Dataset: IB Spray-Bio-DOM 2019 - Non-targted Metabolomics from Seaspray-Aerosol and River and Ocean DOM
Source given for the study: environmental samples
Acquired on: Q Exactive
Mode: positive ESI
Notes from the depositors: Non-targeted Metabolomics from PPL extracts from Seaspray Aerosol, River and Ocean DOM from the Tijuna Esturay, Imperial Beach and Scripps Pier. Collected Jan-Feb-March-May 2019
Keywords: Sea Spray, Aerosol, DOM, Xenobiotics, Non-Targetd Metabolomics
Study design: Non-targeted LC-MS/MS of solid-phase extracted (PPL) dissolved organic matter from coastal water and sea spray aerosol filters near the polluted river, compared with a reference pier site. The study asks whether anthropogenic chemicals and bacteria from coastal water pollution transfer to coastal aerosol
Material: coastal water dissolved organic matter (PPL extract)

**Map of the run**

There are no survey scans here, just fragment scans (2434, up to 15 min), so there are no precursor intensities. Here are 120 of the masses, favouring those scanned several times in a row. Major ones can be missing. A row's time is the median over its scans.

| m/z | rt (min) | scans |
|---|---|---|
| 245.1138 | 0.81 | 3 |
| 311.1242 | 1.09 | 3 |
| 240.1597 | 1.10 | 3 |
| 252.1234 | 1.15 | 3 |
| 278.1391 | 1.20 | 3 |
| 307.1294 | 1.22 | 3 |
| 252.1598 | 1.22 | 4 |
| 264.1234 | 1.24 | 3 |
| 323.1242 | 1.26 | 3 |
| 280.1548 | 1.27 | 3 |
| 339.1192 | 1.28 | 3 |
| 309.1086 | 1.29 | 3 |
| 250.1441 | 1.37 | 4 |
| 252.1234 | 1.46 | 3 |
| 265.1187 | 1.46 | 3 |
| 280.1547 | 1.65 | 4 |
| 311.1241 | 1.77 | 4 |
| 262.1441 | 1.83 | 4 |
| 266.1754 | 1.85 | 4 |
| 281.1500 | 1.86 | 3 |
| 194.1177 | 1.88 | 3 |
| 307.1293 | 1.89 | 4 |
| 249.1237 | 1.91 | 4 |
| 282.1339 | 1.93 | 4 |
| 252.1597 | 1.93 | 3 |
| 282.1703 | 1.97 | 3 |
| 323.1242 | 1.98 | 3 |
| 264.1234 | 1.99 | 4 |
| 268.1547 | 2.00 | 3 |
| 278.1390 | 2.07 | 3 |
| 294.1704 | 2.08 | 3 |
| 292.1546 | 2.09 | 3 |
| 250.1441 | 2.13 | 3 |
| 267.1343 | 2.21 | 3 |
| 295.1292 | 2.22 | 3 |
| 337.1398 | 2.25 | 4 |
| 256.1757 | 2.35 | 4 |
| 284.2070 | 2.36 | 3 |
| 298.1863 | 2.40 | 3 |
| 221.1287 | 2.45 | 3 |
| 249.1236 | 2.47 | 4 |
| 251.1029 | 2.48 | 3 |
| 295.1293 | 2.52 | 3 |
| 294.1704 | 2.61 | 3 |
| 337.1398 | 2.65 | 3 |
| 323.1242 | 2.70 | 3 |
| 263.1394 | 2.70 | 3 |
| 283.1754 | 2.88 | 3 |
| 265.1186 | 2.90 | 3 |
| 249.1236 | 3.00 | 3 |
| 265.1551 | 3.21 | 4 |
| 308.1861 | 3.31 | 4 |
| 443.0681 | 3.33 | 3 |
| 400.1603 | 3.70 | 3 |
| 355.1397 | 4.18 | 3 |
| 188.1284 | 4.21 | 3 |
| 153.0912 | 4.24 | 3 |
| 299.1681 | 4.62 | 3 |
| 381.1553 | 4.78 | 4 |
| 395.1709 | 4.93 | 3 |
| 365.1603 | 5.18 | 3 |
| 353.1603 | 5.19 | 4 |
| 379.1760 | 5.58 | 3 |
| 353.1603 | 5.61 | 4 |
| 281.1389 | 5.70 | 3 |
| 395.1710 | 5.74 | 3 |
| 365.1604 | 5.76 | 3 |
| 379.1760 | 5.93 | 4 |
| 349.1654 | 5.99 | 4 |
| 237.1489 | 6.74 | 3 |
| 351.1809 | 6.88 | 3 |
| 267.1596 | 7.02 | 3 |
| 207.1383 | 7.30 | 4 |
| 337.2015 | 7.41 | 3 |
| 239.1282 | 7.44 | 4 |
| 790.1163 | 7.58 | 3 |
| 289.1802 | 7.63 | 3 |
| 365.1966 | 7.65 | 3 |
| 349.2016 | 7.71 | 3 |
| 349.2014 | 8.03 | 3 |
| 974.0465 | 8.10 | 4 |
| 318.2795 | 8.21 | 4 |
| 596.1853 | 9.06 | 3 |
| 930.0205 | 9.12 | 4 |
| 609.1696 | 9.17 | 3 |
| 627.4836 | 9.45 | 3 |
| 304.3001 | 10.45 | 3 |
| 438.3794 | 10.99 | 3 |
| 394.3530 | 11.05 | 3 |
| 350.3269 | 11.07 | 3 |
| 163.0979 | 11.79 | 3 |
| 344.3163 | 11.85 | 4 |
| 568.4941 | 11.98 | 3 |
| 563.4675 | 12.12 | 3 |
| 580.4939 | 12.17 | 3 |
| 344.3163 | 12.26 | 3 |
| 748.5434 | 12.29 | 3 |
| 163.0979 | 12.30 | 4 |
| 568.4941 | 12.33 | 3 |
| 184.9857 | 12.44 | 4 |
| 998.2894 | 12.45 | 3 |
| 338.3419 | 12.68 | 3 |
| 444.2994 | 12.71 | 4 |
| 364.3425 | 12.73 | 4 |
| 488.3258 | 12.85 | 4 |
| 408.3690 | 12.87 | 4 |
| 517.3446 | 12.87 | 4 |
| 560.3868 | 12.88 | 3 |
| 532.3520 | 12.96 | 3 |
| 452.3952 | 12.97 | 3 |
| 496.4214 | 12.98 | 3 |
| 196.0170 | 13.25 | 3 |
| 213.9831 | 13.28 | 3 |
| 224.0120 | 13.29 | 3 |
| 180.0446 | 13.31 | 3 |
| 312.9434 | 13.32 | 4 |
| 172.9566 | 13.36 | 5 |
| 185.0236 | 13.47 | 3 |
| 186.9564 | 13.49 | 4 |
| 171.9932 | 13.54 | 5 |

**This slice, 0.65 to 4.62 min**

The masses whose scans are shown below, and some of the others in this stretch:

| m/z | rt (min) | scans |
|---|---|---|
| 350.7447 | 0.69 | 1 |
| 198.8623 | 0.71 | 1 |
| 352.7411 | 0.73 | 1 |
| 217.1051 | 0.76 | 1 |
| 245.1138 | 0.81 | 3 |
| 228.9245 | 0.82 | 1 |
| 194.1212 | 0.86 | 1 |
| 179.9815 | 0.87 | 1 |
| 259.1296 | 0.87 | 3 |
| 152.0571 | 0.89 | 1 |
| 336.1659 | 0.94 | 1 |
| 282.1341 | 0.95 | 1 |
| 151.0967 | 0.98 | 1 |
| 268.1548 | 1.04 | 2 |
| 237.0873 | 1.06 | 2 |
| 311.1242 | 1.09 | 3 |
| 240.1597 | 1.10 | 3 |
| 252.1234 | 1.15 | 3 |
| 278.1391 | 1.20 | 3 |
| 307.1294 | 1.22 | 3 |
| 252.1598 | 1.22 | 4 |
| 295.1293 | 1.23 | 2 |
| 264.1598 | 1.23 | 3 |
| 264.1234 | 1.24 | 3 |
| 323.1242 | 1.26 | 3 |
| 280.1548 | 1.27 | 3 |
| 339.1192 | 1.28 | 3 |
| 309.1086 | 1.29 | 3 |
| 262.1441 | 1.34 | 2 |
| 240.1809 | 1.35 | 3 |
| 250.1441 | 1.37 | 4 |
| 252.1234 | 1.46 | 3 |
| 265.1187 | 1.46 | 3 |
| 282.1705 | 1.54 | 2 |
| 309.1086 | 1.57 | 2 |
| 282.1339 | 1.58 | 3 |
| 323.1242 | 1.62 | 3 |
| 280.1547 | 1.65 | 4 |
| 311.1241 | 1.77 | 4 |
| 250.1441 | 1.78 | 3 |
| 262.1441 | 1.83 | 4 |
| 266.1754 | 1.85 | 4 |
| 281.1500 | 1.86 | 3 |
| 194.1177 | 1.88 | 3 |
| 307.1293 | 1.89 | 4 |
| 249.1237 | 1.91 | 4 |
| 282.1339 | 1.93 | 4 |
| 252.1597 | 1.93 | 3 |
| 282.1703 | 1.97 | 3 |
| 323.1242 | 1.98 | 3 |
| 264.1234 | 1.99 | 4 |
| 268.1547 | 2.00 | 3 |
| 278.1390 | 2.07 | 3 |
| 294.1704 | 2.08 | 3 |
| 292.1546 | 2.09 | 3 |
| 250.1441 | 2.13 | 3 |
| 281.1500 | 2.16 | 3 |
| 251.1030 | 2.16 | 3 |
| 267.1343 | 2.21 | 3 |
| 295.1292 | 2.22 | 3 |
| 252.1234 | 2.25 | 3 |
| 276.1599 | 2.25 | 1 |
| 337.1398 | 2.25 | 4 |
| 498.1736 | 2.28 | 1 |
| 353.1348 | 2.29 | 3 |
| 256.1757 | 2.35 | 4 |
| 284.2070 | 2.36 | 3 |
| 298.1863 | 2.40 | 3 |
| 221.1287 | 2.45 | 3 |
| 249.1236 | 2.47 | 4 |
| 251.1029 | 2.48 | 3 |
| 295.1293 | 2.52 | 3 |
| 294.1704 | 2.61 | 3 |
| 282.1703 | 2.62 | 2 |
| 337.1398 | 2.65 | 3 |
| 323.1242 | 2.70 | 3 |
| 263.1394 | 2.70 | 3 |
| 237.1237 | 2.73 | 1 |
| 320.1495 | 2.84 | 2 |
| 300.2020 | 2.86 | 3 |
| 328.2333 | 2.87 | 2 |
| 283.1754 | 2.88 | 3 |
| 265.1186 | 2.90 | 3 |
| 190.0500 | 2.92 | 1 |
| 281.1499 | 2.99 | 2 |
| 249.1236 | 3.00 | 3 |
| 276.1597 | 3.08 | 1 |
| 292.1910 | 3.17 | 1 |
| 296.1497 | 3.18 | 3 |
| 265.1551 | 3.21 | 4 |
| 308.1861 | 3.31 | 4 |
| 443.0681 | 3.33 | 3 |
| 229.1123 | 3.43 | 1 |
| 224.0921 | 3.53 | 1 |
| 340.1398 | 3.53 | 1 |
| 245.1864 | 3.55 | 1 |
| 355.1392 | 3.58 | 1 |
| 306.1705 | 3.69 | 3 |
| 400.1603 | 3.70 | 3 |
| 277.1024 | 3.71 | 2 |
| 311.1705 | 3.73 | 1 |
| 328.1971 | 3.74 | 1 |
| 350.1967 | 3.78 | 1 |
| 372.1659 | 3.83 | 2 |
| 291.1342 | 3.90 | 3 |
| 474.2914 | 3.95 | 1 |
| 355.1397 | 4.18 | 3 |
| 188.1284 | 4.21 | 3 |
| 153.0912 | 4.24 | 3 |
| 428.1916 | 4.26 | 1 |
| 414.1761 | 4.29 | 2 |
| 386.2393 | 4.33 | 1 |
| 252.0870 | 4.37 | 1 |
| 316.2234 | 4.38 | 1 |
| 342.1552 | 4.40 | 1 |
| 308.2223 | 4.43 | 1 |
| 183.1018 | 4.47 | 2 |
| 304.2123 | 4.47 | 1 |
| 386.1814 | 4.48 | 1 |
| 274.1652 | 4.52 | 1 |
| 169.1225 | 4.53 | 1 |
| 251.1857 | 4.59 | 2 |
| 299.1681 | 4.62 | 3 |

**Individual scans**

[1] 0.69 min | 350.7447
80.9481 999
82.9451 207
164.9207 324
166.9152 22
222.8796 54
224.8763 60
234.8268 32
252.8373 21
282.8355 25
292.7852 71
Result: Reads as inorganic or metal-containing ion. Estimated probability 0.80.

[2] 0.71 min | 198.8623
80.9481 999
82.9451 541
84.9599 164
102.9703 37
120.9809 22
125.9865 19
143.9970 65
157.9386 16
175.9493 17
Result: Reads as inorganic or metal-containing ion. Estimated probability 0.80.

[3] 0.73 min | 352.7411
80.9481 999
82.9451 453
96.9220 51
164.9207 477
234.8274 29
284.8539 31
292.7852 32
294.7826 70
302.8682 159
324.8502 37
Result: Reads as inorganic or metal-containing ion. Estimated probability 0.80.

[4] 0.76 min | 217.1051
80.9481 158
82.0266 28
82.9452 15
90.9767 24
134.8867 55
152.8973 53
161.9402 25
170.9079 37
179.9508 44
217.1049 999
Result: Reads as inorganic or metal-containing ion. A better scan would help confirm this. Estimated probability 0.78.

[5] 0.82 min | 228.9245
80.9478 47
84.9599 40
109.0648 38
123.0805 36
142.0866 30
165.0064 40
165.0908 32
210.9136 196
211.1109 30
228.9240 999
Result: Reads as inorganic or metal-containing ion. A better scan would help confirm this. Estimated probability 0.78.

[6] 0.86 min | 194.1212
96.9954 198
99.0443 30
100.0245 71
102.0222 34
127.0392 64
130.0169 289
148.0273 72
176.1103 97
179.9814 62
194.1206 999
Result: Losses from the precursor: H2O to 176.1103.

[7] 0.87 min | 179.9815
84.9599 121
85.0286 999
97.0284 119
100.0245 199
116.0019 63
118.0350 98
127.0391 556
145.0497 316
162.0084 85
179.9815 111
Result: Losses from the precursor: SO3 to 100.0245.

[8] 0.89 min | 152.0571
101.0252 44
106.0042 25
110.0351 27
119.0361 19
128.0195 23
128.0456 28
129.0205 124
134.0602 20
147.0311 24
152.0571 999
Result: Ion formula C5H6N5O+; adduct and structure open.

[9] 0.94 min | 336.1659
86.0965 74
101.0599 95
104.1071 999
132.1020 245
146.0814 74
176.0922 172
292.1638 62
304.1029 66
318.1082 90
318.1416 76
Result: Ion C14H26NO8+, likely [M+H]+ of C14H25NO8; structure open. A better scan would help confirm this. Estimated probability 0.71.
Peak assignments:
86.0965 C5H12N+
101.0599 C5H9O2+
104.1071 C5H14NO+
132.1020 C6H14NO2+
146.0814 C6H12NO3+ (C8H14O5 lost)
176.0922 C7H14NO4+ (C7H12O4 lost)
Candidates for C14H25NO8 [M+H]+, with the chance of each:
CC1(C(=O)O)OC2C(OCCCCCN)OC(CO)C(O)C2O1, p=0.27
none of these, p=0.73

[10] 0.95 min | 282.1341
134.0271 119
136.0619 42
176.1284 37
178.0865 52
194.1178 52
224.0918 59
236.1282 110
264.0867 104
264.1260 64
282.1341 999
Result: Tentative composition C14H20NO5+. Estimated probability 0.75.
Peak assignments:
178.0865 C10H12NO2+ (C4H8O3 lost)
194.1178 C11H16NO2+ (C3H4O3 lost)
224.0918 C11H14NO4+ (C3H6O lost)
236.1282 C13H18NO3+ (CH2O2 lost)
282.1341 C14H20NO5+ (precursor)
Candidates for C14H19NO5 [M+H]+, with the chance of each:
CC(=O)CC(C)NC(Cc1ccc(O)c(O)c1)C(=O)O, p=0.14
none of these, p=0.86

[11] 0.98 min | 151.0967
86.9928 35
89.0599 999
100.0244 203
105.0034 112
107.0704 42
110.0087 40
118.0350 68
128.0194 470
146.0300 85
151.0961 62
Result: Likely Triethylene glycol, OCCOCCOCCO (C6H14O4, [M+H]+). Estimated probability 0.80. Likely class: Organooxygen compounds.
Peak assignments:
89.0599 C4H9O2+ (*CCOCCO)
107.0704 C4H11O3+ (C2H4O lost)
151.0961 C6H15O4+ (precursor)
Candidates for C6H14O4 [M+H]+, with the chance of each:
Triethylene glycol, OCCOCCOCCO, p=0.80
none of these, p=0.20

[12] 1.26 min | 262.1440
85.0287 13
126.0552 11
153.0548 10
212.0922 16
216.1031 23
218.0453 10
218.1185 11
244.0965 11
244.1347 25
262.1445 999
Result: Ion C15H20NO3+, likely [M+H]+ of C15H19NO3; structure open. Estimated probability 0.81.
Peak assignments:
85.0287 C4H5O2+ (C11H15NO lost)
126.0552 C6H8NO2+ (C9H12O lost)
153.0548 C8H9O3+ (C7H11N lost)
216.1031 C13H14NO2+ (C2H6O lost)
218.1185 C13H16NO2+ (C2H4O lost)
262.1445 C15H20NO3+ (precursor)

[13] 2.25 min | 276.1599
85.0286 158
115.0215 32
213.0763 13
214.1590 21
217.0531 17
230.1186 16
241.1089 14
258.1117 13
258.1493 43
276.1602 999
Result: Ion C16H22NO3+, likely [M+H]+ of C16H21NO3; structure open. Estimated probability 0.71.
Peak assignments:
85.0286 C4H5O2+ (C12H17NO lost)
214.1590 C15H20N+ (CH2O3 lost)
230.1186 C14H16NO2+ (C2H6O lost)
258.1493 C16H20NO2+ (H2O lost)
276.1602 C16H22NO3+ (precursor)

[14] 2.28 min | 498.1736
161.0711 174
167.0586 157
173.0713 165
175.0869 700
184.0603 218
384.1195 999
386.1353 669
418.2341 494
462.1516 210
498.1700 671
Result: Probably not a sample metabolite as such: calcium adduct ion, CaC17H34N2O12+. Estimated probability 0.53.

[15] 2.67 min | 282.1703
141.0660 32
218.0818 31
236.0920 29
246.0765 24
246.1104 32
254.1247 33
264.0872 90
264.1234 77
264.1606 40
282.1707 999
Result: Ion formula C15H24NO4+; adduct and structure open. A better scan would help confirm this.

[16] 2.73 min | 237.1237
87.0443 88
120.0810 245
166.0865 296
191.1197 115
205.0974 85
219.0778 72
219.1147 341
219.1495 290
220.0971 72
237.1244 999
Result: Ion formula C12H17N2O3+; adduct and structure open. Estimated probability 1.00.
Peak assignments:
87.0443 C4H7O2+ (C8H10N2O lost)
120.0810 C8H10N+ (C4H7NO3 lost)
166.0865 C9H12NO2+ (C3H5NO lost)
205.0974 C11H13N2O2+ (CH4O lost)
220.0971 C12H14NO3+ (NH3 lost)
237.1244 C12H17N2O3+ (precursor)

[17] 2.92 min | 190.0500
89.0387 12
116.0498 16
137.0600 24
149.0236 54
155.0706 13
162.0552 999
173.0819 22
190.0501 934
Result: Tentatively Kynurenic acid, O=C(O)c1cc(=O)c2ccccc2[nH]1 (C10H7NO3, [M+H]+). Estimated probability 0.62.
Peak assignments:
149.0236 C8H5O3+ (C2H3N lost)
162.0552 C9H8NO2+ (CO lost)
190.0501 C10H8NO3+ (precursor)
Candidates for C10H7NO3 [M+H]+, with the chance of each:
Kynurenic acid, O=C(O)c1cc(=O)c2ccccc2[nH]1, p=0.62
8-hydroxy-2-quinolinecarboxylic acid, O=C(O)c1ccc2cccc(O)c2n1, p=0.06
none of these, p=0.32

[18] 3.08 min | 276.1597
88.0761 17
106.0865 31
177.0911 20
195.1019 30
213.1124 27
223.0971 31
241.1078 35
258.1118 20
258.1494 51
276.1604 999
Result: Tentative composition C16H22NO3+. Estimated probability 0.88.
Peak assignments:
88.0761 C4H10NO+ (C12H12O2 lost)
106.0865 C4H12NO2+ (C12H10O lost)
177.0911 C11H13O2+ (C5H9NO lost)
195.1019 C11H15O3+ (C5H7N lost)
258.1494 C16H20NO2+ (H2O lost)
276.1604 C16H22NO3+ (precursor)

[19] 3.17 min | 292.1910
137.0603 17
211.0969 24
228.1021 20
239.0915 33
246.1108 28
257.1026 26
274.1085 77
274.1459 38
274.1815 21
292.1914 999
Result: Tentative composition C17H26NO3+. This spectrum alone may not be enough to confirm it.

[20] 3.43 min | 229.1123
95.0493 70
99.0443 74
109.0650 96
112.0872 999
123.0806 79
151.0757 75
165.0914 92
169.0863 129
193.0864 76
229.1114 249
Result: Small ions: 123.0806 C8H11O+, 112.0872 C5H10N3+, 109.0650 C7H9O+, 95.0493 C6H7O+.

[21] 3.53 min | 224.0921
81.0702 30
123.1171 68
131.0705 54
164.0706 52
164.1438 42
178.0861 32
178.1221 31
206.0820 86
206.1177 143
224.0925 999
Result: Ion C11H14NO4+, likely [M+H]+ of C11H13NO4; structure open.

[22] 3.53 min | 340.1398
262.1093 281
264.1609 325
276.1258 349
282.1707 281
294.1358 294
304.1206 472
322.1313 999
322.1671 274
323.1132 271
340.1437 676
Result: Ion formula C16H22NO7+; adduct and structure open. A better scan would help confirm this.

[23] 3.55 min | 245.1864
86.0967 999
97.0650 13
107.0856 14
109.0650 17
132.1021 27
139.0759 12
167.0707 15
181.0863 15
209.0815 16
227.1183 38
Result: Ion C12H25N2O3+, likely [M+H]+ of C12H24N2O3; structure open. Estimated probability 0.98. Likely class: Carboxylic acids and derivatives.
Peak assignments:
86.0967 C5H12N+ (C7H13NO3 lost)
Candidates for C12H24N2O3 [M+H]+, with the chance of each:
Isoleucylisoleucine, CCC(C)C(N)C(=O)NC(C(=O)O)C(C)CC, p=0.06
Leucylleucine, CC(C)CC(N)C(=O)NC(CC(C)C)C(=O)O, p=0.05
H-Leu-Ile-OH, CCC(C)C(NC(=O)C(N)CC(C)C)C(=O)O, p=0.05
H-Ile-Leu-OH, CCC(C)C(N)C(=O)NC(CC(C)C)C(=O)O, p=0.04
none of these, p=0.80

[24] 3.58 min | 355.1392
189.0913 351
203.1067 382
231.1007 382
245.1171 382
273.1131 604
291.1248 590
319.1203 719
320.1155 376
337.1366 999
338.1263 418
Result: Ion C17H23O8+, likely [M+H]+ of C17H22O8; structure open. Estimated probability 0.93.
Peak assignments:
189.0913 C12H13O2+ (C5H10O6 lost)
203.1067 C13H15O2+ (C4H8O6 lost)
245.1171 C15H17O3+ (C2H6O5 lost)
273.1131 C16H17O4+

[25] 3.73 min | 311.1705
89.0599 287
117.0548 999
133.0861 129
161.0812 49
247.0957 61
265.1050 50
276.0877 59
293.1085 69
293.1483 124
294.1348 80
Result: [M+H]+ of C13H26O8; a weak lead is COC(=O)COCCOCCOCCOCCOCCO or something close to it. Estimated probability 0.51.
Peak assignments:
89.0599 C4H9O2+
117.0548 C5H9O3+ (C8H18O5 lost)
133.0861 C6H13O3+ (C7H14O5 lost)
161.0812 C7H13O4+ (C6H14O4 lost)
Candidates for C13H26O8 [M+H]+, with the chance of each:
COC(=O)COCCOCCOCCOCCOCCO, p=0.21
none of these, p=0.79

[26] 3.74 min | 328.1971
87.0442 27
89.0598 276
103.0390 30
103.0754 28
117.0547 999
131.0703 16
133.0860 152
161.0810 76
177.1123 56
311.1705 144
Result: Appears at about the same time as scan 25, and together they fit one molecule, C13H26O8, as [M+H]+ there and [M+NH4]+ here. Likely COC(=O)COCCOCCOCCOCCOCCO (C13H26O8, [M+NH4]+). Estimated probability 0.73. Likely class: Carboxylic acids and derivatives.
Peak assignments:
89.0598 C4H9O2+ (*CCOCCO)
117.0547 C5H9O3+
133.0860 C6H13O3+ (*CCOCCOCCO)
161.0810 C7H13O4+
177.1123 C8H17O4+ (*CCOCCOCCOCCO)
311.1705 C13H27O8+ (NH3 lost)
Candidates for C13H26O8 [M+NH4]+, with the chance of each:
COC(=O)COCCOCCOCCOCCOCCO, p=0.73
none of these, p=0.27

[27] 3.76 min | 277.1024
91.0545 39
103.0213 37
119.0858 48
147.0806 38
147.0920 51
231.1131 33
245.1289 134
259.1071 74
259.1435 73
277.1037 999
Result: Small ions: 147.0920 C9H11N2+, 119.0858 C9H11+, 91.0545 C7H7+.

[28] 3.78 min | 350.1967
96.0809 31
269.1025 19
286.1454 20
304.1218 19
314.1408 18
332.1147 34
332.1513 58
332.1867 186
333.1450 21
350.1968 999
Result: Losses from the precursor: H2O to 332.1867. Small ions: 96.0809 C6H10N+.

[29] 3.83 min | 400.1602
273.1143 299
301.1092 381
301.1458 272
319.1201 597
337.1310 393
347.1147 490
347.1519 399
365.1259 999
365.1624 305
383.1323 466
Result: Ion formula C18H26NO9+; adduct and structure open. A better scan would help confirm this.

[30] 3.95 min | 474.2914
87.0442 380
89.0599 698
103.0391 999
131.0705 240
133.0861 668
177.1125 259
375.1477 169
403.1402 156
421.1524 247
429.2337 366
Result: Tentative composition C20H44NO11+. Estimated probability 0.57.
Peak assignments:
87.0442 C4H7O2+
89.0599 C4H9O2+
103.0391 C4H7O3+
131.0705 C6H11O3+
133.0861 C6H13O3+
177.1125 C8H17O4+
429.2337 C18H37O11+ (C2H7N lost)
Candidates, with the chance of each:
NOCCOCCOCCOCCOCCOCCOCCOCCOCCOCCO as [M+H]+, p=0.13
COC(=O)CCOCCOCCOCCOCCOCCOCCOCCOCCO as [M+NH4]+, p=0.05
NC(O)COCCOCCOCCOCCOCCOCCOCCOCCOCCO as [M+H]+, p=0.03
none of these, p=0.79

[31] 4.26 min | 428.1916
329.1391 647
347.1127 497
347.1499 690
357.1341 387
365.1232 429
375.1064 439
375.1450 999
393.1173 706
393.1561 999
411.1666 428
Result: Not annotated.

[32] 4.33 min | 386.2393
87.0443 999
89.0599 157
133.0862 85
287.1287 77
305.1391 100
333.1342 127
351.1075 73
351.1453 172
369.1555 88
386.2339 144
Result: Ion C16H36NO9+, likely [M+NH4]+ of C16H32O9; structure open. Estimated probability 0.89.
Peak assignments:
87.0443 C4H7O2+
89.0599 C4H9O2+
133.0862 C6H13O3+

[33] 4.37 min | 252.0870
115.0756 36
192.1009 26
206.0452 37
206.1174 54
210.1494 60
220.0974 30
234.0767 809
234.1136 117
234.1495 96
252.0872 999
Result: Ion formula C12H14NO5+; adduct and structure open. Estimated probability 1.00.
Peak assignments:
115.0756 C6H11O2+ (C6H3NO3 lost)
206.0452 C10H8NO4+ (C2H6O lost)
234.0767 C12H12NO4+ (H2O lost)
252.0872 C12H14NO5+ (precursor)

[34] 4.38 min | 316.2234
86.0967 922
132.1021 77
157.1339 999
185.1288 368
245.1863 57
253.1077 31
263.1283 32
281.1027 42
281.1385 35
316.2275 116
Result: Ion C15H30N3O4+, likely [M+H]+ of C15H29N3O4; structure open. Estimated probability 0.97.
Peak assignments:
86.0967 C5H12N+
132.1021 C6H14NO2+ (C9H16N2O2 lost)
157.1339 C8H17N2O+ (C7H13NO3 lost)
185.1288 C9H17N2O2+ (C6H13NO2 lost)
245.1863 C12H25N2O3+ (C3H5NO lost)
Candidates for C15H29N3O4 [M+H]+, with the chance of each:
Leu-Ala-Leu, CC(C)CC(N)C(=O)NC(C)C(=O)NC(CC(C)C)C(=O)O, p=0.13
none of these, p=0.87

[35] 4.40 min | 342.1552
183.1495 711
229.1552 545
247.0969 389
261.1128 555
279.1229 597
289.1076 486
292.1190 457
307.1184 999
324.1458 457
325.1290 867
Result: Ion formula C16H24NO7+; adduct and structure open. Estimated probability 1.00.
Peak assignments:
247.0969 C14H15O4+
261.1128 C15H17O4+
279.1229 C15H19O5+ (CH5NO2 lost)
289.1076 C16H17O5+ (2 H2O + NH3 lost)
292.1190 C15H18NO5+
307.1184 C16H19O6+ (H2O + NH3 lost)
324.1458 C16H22NO6+ (H2O lost)
325.1290 C16H21O7+ (NH3 lost)

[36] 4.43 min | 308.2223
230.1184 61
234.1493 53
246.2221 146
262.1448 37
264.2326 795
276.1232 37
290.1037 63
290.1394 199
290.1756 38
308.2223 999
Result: Tentative composition C18H30NO3+. Estimated probability 0.59.
Peak assignments:
234.1493 C14H20NO2+ (C4H10O lost)
246.2221 C17H28N+ (CH2O3 lost)
264.2326 C17H30NO+ (CO2 lost)
308.2223 C18H30NO3+ (precursor)

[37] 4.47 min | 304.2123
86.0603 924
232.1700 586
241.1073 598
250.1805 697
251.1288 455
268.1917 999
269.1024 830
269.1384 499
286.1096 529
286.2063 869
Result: Ion C15H30NO5+, likely [M+H]+ of C15H29NO5; structure open.

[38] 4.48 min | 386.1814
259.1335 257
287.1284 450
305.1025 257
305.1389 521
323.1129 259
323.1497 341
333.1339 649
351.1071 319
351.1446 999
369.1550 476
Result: Ion C18H28NO8+, likely [M+NH4]+ of C18H24O8; structure open. Estimated probability 0.96.
Peak assignments:
259.1335 C16H19O3+
287.1284 C17H19O4+
305.1025 C16H17O6+
305.1389 C17H21O5+
323.1129 C16H19O7+
323.1497 C17H23O6+ (CH5NO2 lost)
333.1339 C18H21O6+ (2 H2O + NH3 lost)
351.1446 C18H23O7+ (H2O + NH3 lost)
369.1550 C18H25O8+ (NH3 lost)

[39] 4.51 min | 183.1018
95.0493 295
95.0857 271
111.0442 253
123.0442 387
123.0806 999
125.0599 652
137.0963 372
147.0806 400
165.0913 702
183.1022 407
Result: Ion formula C10H15O3+; adduct and structure open. Estimated probability 1.00.
Peak assignments:
95.0493 C6H7O+ (C4H8O2 lost)
95.0857 C7H11+ (C3H4O3 lost)
111.0442 C6H7O2+ (C4H8O lost)
123.0442 C7H7O2+ (C3H8O lost)
123.0806 C8H11O+ (C2H4O2 lost)
125.0599 C7H9O2+ (C3H6O lost)
137.0963 C9H13O+ (CH2O2 lost)
147.0806 C10H11O+ (2 H2O lost)
165.0913 C10H13O2+ (H2O lost)
183.1022 C10H15O3+ (precursor)

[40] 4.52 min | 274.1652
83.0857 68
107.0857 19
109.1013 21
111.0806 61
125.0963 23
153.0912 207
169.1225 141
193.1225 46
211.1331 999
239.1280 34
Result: Ion formula C13H24NO5+; adduct and structure open. Estimated probability 1.00.
Peak assignments:
83.0857 C6H11+ (C7H13NO5 lost)
111.0806 C7H11O+ (C6H13NO4 lost)
153.0912 C9H13O2+ (C4H11NO3 lost)
169.1225 C10H17O2+ (C3H7NO3 lost)
193.1225 C12H17O2+
211.1331 C12H19O3+ (CH5NO2 lost)

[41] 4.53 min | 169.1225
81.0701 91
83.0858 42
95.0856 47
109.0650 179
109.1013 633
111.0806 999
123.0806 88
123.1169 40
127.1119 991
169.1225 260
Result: Ion formula C10H17O2+; adduct and structure open. Estimated probability 1.00.
Peak assignments:
81.0701 C6H9+ (C4H8O2 lost)
83.0858 C6H11+ (C4H6O2 lost)
95.0856 C7H11+ (C3H6O2 lost)
109.0650 C7H9O+ (C3H8O lost)
109.1013 C8H13+ (C2H4O2 lost)
111.0806 C7H11O+ (C3H6O lost)
123.0806 C8H11O+ (C2H6O lost)
127.1119 C8H15O+ (C2H2O lost)
169.1225 C10H17O2+ (precursor)

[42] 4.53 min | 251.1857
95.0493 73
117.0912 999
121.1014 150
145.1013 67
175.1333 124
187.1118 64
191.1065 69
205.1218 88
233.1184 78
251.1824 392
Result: Ion C12H27O5+, likely [M+H]+ of C12H26O5; structure open. Estimated probability 0.99. Likely class: Organooxygen compounds.
Peak assignments:
95.0493 C6H7O+
117.0912 C6H13O2+ (C6H14O3 lost)
121.1014 C9H13+
175.1333 C9H19O3+ (C3H8O2 lost)

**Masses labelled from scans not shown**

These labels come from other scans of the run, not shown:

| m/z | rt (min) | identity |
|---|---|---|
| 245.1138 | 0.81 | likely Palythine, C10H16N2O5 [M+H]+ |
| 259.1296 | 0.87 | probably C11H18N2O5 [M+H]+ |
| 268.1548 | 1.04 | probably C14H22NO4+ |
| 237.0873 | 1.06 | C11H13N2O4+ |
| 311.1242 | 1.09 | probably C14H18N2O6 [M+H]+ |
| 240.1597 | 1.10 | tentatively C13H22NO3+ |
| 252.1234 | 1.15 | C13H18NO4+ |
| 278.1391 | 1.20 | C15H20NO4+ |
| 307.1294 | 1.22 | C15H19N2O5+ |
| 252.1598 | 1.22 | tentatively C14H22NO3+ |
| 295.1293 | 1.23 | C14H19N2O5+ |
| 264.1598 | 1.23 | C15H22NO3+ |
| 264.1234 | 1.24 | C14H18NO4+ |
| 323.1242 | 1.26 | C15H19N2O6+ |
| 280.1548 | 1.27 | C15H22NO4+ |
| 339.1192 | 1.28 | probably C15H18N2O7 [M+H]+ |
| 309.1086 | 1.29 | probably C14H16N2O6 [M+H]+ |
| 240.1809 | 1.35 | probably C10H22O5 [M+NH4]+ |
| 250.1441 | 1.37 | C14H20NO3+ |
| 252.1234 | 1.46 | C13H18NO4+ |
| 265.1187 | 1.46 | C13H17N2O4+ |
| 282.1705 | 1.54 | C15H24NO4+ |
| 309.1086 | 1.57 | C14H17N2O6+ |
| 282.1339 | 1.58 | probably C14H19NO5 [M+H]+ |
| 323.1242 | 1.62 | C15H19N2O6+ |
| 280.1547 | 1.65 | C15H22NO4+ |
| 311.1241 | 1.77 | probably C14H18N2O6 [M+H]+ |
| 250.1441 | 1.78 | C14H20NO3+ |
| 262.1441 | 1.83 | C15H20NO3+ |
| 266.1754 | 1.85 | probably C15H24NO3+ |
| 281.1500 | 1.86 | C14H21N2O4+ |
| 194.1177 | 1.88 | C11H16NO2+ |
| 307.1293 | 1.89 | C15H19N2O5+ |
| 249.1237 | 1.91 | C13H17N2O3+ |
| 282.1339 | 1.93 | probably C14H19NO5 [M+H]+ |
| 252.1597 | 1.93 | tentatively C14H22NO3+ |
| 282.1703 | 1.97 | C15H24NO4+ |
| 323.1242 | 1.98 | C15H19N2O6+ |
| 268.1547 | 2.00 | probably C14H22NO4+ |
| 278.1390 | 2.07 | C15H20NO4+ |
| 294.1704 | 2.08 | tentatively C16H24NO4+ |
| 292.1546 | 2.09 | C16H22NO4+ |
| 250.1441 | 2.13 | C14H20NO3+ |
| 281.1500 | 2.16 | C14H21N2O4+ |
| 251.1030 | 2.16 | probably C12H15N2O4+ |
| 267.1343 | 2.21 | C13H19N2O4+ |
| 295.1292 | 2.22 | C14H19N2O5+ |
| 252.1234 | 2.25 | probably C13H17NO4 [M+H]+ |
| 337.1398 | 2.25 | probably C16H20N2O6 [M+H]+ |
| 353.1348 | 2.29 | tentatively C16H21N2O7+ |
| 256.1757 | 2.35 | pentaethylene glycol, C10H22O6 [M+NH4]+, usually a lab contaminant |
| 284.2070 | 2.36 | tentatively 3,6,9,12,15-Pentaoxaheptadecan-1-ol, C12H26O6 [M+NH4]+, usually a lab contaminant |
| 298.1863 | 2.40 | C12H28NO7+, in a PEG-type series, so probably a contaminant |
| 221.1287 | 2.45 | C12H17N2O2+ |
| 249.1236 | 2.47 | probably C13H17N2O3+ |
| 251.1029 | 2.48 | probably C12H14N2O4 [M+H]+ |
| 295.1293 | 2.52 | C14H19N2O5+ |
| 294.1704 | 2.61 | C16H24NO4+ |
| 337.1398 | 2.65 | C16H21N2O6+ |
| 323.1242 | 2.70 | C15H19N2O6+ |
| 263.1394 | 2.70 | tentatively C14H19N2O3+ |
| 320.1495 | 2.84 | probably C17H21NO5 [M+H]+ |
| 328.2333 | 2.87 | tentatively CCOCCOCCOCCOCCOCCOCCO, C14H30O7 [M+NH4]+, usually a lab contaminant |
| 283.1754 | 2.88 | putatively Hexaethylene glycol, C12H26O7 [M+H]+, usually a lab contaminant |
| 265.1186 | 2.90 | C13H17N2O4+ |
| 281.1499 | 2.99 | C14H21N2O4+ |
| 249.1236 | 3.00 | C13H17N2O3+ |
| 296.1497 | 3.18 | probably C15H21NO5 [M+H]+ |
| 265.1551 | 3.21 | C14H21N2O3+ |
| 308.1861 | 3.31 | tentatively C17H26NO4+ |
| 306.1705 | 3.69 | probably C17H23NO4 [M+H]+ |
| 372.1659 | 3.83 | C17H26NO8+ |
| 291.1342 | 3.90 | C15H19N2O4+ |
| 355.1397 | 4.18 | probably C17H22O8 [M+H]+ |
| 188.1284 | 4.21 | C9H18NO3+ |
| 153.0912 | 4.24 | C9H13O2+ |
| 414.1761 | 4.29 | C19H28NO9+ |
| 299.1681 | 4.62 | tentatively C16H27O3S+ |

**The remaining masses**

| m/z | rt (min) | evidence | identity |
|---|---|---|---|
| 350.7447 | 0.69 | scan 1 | probably an inorganic or metal-containing ion |
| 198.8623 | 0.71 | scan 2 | probably an inorganic or metal-containing ion |
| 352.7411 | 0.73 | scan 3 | probably an inorganic or metal-containing ion |
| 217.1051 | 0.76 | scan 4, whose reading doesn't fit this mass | not assigned |
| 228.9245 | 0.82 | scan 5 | probably an inorganic or metal-containing ion |
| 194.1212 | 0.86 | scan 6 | not assigned |
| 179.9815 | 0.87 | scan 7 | not assigned |
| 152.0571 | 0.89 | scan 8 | probably C5H6N5O+ |
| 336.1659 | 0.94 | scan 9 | probably C14H25NO8 [M+H]+ |
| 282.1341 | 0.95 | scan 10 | tentatively C14H20NO5+ |
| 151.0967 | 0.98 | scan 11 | likely Triethylene glycol, C6H14O4 [M+H]+, usually a lab contaminant |
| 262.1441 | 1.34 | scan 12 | probably C15H19NO3 [M+H]+ |
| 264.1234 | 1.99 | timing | probably [M+H-H2O]+ of the molecule that gives 282.1339 (C14H19NO5) |
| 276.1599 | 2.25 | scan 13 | probably C16H21NO3 [M+H]+ |
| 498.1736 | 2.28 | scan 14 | probably a calcium adduct ion |
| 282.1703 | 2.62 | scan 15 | probably C15H24NO4+ |
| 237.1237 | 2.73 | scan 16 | C12H17N2O3+ |
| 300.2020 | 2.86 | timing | probably [M+NH4]+ of the molecule that gives 283.1754 (putatively Hexaethylene glycol), usually a lab contaminant |
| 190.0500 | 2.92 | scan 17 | tentatively Kynurenic acid, C10H7NO3 [M+H]+ |
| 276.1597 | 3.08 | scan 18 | tentatively C16H22NO3+ |
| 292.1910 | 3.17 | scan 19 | tentatively C17H26NO3+ |
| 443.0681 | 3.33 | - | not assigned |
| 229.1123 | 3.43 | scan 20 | not assigned |
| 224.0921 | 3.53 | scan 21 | probably C11H13NO4 [M+H]+ |
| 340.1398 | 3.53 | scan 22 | probably C16H22NO7+ |
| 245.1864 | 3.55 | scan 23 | probably C12H24N2O3 [M+H]+ |
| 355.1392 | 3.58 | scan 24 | probably C17H22O8 [M+H]+ |
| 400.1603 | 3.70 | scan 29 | probably C18H26NO9+ |
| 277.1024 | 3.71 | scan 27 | not assigned |
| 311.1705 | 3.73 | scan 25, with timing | probably [M+H]+ of the molecule that gives 328.1971 (likely COC(=O)COCCOCCOCCOCCOCCO), usually a lab contaminant |
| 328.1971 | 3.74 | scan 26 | likely COC(=O)COCCOCCOCCOCCOCCO, C13H26O8 [M+NH4]+, usually a lab contaminant |
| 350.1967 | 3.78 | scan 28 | not assigned |
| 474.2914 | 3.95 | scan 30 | tentatively C20H44NO11+, in a PEG-type series, so probably a contaminant |
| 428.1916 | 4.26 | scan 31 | not assigned |
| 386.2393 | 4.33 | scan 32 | probably C16H32O9 [M+NH4]+ |
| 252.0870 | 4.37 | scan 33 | C12H14NO5+ |
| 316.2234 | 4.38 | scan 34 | probably C15H29N3O4 [M+H]+ |
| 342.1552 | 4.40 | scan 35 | C16H24NO7+ |
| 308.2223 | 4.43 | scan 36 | tentatively C18H30NO3+ |
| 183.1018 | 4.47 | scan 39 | C10H15O3+ |
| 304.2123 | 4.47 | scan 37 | probably C15H29NO5 [M+H]+ |
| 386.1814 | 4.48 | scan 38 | probably C18H24O8 [M+NH4]+ |
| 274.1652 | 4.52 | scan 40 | C13H24NO5+ |
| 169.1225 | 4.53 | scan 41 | C10H17O2+ |
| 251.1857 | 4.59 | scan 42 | probably C12H26O5 [M+H]+ |

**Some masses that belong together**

- At 1.93 min, 2 masses probably come from one molecule, C14H19NO5: 282.1339 [M+H]+ and 264.1234 [M+H-H2O]+.
- At 2.88 min, 2 masses probably come from one molecule, putatively Hexaethylene glycol (C12H26O7), usually a lab contaminant: 283.1754 [M+H]+ and 300.2020 [M+NH4]+.
- At 3.74 min, 2 masses probably come from one molecule, likely COC(=O)COCCOCCOCCOCCOCCO (C13H26O8), usually a lab contaminant: 328.1971 [M+NH4]+ and 311.1705 [M+H]+.